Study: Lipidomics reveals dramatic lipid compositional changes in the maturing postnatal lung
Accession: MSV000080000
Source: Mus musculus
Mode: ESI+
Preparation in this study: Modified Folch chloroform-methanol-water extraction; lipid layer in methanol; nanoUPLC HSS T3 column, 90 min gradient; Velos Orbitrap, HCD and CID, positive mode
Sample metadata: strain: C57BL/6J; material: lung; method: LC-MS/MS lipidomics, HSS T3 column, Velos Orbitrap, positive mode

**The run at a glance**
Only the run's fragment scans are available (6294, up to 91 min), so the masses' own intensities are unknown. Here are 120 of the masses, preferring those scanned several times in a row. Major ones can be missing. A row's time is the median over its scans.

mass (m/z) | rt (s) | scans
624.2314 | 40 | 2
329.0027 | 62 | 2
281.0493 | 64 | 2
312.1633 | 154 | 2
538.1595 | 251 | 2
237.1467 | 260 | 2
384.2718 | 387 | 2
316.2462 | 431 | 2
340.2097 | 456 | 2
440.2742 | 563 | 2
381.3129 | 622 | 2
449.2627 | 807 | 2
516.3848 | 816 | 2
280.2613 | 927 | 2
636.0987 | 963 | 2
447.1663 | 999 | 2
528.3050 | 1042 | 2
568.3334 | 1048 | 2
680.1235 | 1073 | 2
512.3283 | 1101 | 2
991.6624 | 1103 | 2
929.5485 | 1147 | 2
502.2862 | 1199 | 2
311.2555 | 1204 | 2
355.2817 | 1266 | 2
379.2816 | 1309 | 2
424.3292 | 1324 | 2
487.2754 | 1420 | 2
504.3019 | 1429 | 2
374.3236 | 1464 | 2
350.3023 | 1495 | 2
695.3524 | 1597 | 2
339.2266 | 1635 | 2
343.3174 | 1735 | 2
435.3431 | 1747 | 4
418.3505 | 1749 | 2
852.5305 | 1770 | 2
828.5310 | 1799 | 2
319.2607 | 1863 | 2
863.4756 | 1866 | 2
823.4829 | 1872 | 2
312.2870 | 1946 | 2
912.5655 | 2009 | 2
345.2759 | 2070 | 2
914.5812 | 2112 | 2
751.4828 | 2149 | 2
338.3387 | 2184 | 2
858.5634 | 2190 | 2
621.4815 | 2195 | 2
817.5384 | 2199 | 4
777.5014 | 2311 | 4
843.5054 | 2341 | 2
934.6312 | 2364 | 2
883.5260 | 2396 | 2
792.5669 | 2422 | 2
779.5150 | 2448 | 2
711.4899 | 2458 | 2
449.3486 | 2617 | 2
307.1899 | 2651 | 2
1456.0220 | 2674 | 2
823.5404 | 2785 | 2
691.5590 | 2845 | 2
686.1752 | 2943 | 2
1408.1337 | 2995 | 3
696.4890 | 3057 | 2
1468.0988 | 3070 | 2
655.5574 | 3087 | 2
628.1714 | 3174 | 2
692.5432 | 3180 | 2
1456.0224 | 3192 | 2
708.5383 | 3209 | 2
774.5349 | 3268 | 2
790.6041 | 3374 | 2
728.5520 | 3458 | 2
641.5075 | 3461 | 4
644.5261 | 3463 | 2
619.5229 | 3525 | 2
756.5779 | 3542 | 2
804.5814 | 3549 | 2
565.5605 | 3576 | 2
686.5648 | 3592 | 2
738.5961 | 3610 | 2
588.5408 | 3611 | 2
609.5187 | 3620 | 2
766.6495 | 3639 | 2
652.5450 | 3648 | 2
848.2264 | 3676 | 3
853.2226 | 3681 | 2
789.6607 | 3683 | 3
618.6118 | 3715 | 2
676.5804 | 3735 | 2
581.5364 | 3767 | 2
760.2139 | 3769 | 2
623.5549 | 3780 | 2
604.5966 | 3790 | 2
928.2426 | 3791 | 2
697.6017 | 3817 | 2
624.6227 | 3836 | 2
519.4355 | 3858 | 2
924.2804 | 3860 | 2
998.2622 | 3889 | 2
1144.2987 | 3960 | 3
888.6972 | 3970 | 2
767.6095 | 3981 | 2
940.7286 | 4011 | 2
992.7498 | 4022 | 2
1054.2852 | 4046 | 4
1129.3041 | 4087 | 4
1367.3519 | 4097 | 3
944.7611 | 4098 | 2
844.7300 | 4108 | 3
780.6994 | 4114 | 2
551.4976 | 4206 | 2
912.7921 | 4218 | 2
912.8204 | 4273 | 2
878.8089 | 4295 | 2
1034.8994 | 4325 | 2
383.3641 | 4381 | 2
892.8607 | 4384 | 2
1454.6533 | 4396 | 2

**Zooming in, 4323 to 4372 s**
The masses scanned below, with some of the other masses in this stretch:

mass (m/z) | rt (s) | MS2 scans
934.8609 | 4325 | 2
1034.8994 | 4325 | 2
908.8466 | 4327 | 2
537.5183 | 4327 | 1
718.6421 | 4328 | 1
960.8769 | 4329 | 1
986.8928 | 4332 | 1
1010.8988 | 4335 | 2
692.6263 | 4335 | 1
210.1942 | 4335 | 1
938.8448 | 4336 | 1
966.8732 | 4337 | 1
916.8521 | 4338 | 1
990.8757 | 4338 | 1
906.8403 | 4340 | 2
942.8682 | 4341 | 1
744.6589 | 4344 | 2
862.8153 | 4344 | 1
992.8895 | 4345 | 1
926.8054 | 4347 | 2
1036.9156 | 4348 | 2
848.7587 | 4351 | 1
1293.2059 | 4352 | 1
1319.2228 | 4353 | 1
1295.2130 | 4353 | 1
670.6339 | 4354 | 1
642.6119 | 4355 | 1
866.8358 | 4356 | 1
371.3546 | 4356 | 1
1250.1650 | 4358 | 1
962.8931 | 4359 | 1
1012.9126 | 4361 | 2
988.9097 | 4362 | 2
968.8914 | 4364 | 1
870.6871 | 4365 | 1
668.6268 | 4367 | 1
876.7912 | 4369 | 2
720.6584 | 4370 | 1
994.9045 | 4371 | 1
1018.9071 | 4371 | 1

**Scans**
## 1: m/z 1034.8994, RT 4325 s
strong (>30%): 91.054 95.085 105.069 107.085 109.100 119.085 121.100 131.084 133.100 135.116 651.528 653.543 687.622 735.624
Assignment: Best ion formula, uncertain: C67H120NO6+.
Peak assignments:
- 91.054 = C7H7+
- 95.085 = C7H11+
- 105.069 = C8H9+
- 107.085 = C8H11+
- 109.100 = C8H13+
- 119.085 = C9H11+
- 121.100 = C9H13+
- 131.084 = C10H11+
- 133.100 = C10H13+
- 135.116 = C10H15+
- 651.528 = C43H71O4+
- 653.543 = C43H73O4+
- 687.622 = C45H83O4+
- 735.624 = C49H83O4+

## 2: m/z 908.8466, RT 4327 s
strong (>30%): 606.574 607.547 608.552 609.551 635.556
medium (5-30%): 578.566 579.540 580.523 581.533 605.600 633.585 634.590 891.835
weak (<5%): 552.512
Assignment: Best ion formula, uncertain: C57H112NO6+. What was isolated is the M+2 isotope of that ion.

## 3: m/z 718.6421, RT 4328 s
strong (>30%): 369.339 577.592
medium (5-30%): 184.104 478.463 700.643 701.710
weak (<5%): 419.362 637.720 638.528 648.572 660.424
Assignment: Best ion formula, uncertain: C49H84NO2+. This scan alone may not settle the call.

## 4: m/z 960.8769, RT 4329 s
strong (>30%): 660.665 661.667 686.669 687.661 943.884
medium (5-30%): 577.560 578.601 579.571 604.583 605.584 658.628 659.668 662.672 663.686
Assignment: Best ion formula, uncertain: C61H116NO6+. What was isolated is the M+2 isotope of that ion.

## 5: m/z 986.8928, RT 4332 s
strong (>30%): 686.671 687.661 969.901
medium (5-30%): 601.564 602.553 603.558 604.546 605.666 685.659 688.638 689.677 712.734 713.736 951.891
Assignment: Best ion formula, uncertain: C63H118NO6+. What was isolated is the M+2 isotope of that ion.

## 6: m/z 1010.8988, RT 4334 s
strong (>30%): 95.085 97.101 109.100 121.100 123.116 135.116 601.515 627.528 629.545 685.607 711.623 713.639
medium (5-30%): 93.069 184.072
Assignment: [M+NH4]+ of TG 62:5, C65H116O6 (rule-based lipid annotation).
Peak assignments:
- 93.069 = C7H9+
- 95.085 = C7H11+
- 97.101 = C7H13+
- 109.100 = C8H13+
- 121.100 = C9H13+
- 123.116 = C9H15+
- 135.116 = C10H15+
- 601.515 = C39H69O4+
- 627.528 = C41H71O4+
- 629.545 = C41H73O4+
- 685.607 = C45H81O4+
- 711.623 = C47H83O4+
- 713.639 = C47H85O4+

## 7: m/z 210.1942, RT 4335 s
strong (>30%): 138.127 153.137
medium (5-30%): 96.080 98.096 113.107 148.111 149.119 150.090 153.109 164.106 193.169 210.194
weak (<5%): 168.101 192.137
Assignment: C12H24N3+; most likely C12H23N3 as [M+H]+. No structure assigned. Confidence 0.85.
Peak assignments:
- 96.080 = C6H10N+
- 98.096 = C6H12N+
- 113.107 = C6H13N2+ loss of C6H11N
- 138.127 = C9H16N+ loss of C3H8N2
- 149.119 = C10H15N+•
- 153.137 = C9H17N2+ loss of C3H7N
- 193.169 = C12H21N2+ loss of NH3
- 210.194 = C12H24N3+ (precursor)

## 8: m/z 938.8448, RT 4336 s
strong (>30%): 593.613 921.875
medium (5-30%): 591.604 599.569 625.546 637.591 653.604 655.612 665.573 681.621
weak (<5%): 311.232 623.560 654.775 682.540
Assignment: Best ion formula, uncertain: C61H112NO5+. This scan alone may not settle the call.

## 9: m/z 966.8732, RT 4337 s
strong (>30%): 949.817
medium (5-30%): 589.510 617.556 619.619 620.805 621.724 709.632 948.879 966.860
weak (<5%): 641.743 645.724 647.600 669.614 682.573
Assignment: Best ion formula, uncertain: C63H116NO5+. This scan alone may not settle the call. Much of the strong signal is not assigned to this ion.

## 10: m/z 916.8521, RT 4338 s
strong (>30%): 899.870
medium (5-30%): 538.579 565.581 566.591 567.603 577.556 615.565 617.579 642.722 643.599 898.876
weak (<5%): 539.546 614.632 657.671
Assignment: Best ion formula, uncertain: C59H112NO5+. What was isolated is the M+2 isotope of that ion.

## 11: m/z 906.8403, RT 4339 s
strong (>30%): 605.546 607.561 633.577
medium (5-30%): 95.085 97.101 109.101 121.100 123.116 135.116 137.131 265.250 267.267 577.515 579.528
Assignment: [M+NH4]+ of TG 54:1, C57H108O6 (rule-based lipid annotation). Sum composition; the individual chains are not resolved.
Peak assignments:
- 95.085 = C7H11+
- 97.101 = C7H13+
- 109.101 = C8H13+
- 121.100 = C9H13+
- 123.116 = C9H15+
- 135.116 = C10H15+
- 137.131 = C10H17+
- 265.250 = C18H33O+
- 267.267 = C18H35O+
- 577.515 = C37H69O4+
- 605.546 = C39H73O4+
- 607.561 = C39H75O4+
- 633.577 = C41H77O4+

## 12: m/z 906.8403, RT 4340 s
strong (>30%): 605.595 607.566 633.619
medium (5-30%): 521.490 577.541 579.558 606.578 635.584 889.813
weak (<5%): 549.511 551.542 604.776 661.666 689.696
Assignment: Ion formula C57H112NO6+; adduct and structure open.

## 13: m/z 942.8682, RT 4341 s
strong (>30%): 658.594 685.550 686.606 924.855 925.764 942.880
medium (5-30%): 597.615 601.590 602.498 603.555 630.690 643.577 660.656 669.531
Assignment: Best ion formula, uncertain: C61H114NO5+. What was isolated is the M+2 isotope of that ion.

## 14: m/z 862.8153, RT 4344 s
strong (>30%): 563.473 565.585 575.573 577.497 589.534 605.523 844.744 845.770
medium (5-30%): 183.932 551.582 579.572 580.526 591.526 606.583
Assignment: Best ion formula, uncertain: C55H108NO5+. This scan alone may not settle the call. Much of the strong signal is not assigned to this ion.

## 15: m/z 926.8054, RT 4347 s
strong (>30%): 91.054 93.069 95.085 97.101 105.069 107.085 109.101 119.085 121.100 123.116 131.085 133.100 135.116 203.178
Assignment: Best ion formula, uncertain: C59H108NO6+. This scan alone may not settle the call. Confidence 0.54.
Peak assignments:
- 91.054 = C7H7+
- 93.069 = C7H9+
- 95.085 = C7H11+
- 97.101 = C7H13+
- 105.069 = C8H9+
- 107.085 = C8H11+
- 109.101 = C8H13+
- 119.085 = C9H11+
- 121.100 = C9H13+
- 123.116 = C9H15+
- 131.085 = C10H11+
- 133.100 = C10H13+
- 135.116 = C10H15+
- 203.178 = C15H23+

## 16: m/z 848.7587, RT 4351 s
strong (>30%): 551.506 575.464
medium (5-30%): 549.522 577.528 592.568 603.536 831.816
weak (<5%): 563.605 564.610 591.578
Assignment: Best ion formula, uncertain: C53H102NO6+. This scan alone may not settle the call. Much of the strong signal is not assigned to this ion.

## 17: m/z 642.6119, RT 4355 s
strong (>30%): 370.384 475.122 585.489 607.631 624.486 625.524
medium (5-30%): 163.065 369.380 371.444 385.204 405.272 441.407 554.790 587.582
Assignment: Best ion formula, uncertain: C43H80NO2+. This scan alone may not settle the call. Much of the strong signal is not assigned to this ion.

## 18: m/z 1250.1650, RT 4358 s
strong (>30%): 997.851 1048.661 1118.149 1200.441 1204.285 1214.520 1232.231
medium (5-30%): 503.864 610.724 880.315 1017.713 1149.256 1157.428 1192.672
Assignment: Best ion formula, uncertain: C86H153O4+. Another ion of the same compound would help confirm this.

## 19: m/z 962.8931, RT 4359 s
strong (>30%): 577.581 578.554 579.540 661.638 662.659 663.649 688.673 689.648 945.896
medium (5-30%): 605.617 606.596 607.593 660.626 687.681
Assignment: Best ion formula, uncertain: C61H118NO6+. What was isolated is the M+2 isotope of that ion.

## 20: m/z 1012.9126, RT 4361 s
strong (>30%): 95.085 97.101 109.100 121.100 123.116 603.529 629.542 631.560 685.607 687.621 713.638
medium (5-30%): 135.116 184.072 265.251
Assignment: Ion formula C65H122NO6+; adduct and structure open. Confidence 0.99.
Peak assignments:
- 95.085 = C7H11+
- 97.101 = C7H13+
- 109.100 = C8H13+
- 121.100 = C9H13+
- 123.116 = C9H15+
- 135.116 = C10H15+
- 265.251 = C18H33O+
- 603.529 = C39H71O4+
- 631.560 = C41H75O4+
- 685.607 = C45H81O4+
- 713.638 = C47H85O4+

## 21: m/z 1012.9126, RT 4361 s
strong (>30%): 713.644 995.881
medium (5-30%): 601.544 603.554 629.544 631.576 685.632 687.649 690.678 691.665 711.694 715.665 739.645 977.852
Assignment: Best ion formula, uncertain: C65H122NO6+. This scan alone may not settle the call.

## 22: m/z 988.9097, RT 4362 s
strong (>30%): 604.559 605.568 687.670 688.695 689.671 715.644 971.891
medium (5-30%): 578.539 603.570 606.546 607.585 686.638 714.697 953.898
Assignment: Best ion formula, uncertain: C63H120NO6+. What was isolated is the M+2 isotope of that ion.

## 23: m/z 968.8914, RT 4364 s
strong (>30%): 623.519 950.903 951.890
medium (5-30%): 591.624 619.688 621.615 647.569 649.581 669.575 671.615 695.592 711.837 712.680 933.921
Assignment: Best ion formula, uncertain: C63H118NO5+.

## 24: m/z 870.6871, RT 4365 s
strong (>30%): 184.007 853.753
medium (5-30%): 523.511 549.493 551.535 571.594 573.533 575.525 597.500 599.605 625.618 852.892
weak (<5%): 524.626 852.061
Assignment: Best ion formula, uncertain: C50H97NO8P+.

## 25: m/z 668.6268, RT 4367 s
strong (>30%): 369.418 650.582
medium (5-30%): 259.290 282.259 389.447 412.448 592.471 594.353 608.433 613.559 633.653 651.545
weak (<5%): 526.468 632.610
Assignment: Ion formula C45H82NO2+; adduct and structure open. This scan alone may not settle the call. Much of the strong signal is not assigned to this ion.

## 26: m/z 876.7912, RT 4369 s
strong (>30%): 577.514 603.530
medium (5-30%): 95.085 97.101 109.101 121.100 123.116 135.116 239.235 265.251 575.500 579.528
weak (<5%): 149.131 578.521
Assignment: [M+NH4]+ of TG 52:2, C55H102O6 (rule-based lipid annotation).
Peak assignments:
- 95.085 = C7H11+
- 97.101 = C7H13+
- 109.101 = C8H13+
- 121.100 = C9H13+
- 123.116 = C9H15+
- 135.116 = C10H15+
- 149.131 = C11H17+
- 239.235 = C16H31O+
- 265.251 = C18H33O+
- 575.500 = C37H67O4+
- 577.514 = C37H69O4+
- 603.530 = C39H71O4+

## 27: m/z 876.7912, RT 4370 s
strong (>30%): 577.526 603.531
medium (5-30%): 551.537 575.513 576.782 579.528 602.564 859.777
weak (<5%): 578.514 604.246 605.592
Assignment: Ion formula C55H106NO6+; adduct and structure open.

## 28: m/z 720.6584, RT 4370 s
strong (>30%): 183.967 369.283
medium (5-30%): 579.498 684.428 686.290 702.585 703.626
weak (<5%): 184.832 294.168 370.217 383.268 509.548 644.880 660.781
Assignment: Best ion formula, uncertain: C49H86NO2+. This scan alone may not settle the call. Much of the strong signal is not assigned to this ion.

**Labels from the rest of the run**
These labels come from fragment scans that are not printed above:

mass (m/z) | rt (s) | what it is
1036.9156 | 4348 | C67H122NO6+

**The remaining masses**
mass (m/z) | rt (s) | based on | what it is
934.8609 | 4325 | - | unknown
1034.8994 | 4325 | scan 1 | tentatively C67H120NO6+
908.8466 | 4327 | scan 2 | perhaps an isotope peak of C57H112NO6+
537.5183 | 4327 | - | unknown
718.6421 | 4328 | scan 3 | tentatively C49H84NO2+
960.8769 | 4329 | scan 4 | perhaps an isotope peak of C61H116NO6+
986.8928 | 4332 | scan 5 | perhaps an isotope peak of C63H118NO6+
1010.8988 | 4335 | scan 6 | TG 62:5, C65H116O6 [M+NH4]+
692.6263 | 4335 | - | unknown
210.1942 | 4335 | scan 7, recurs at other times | probably C12H23N3 [M+H]+ (perhaps background, or a peak's tail)
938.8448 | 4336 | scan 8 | tentatively C61H112NO5+
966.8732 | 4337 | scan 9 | tentatively C63H116NO5+ (the spectrum may be mixed)
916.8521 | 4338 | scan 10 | perhaps an isotope peak of C59H112NO5+
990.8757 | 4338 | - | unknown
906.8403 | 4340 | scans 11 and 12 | TG 54:1, C57H108O6 [M+NH4]+
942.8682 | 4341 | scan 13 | perhaps an isotope peak of C61H114NO5+
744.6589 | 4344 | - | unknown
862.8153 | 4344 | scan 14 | tentatively C55H108NO5+ (the spectrum may be mixed)
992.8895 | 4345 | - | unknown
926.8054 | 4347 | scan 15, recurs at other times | tentatively C59H108NO6+ (perhaps background, or a peak's tail)
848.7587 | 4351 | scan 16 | tentatively C53H102NO6+ (the spectrum may be mixed)
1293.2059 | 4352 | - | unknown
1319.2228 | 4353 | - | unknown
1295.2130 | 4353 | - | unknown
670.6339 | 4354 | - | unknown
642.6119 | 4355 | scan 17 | tentatively C43H80NO2+ (the spectrum may be mixed)
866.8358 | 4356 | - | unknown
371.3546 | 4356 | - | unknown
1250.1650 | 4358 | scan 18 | tentatively C86H153O4+
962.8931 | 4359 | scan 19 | perhaps an isotope peak of C61H118NO6+
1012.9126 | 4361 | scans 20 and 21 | C65H122NO6+
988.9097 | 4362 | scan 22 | perhaps an isotope peak of C63H120NO6+
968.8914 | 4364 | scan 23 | tentatively C63H118NO5+
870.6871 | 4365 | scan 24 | tentatively C50H97NO8P+
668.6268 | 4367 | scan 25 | probably C45H82NO2+ (the spectrum may be mixed)
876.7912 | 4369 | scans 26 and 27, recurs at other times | TG 52:2, C55H102O6 [M+NH4]+ (perhaps background, or a peak's tail)
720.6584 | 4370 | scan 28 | tentatively C49H86NO2+ (the spectrum may be mixed)
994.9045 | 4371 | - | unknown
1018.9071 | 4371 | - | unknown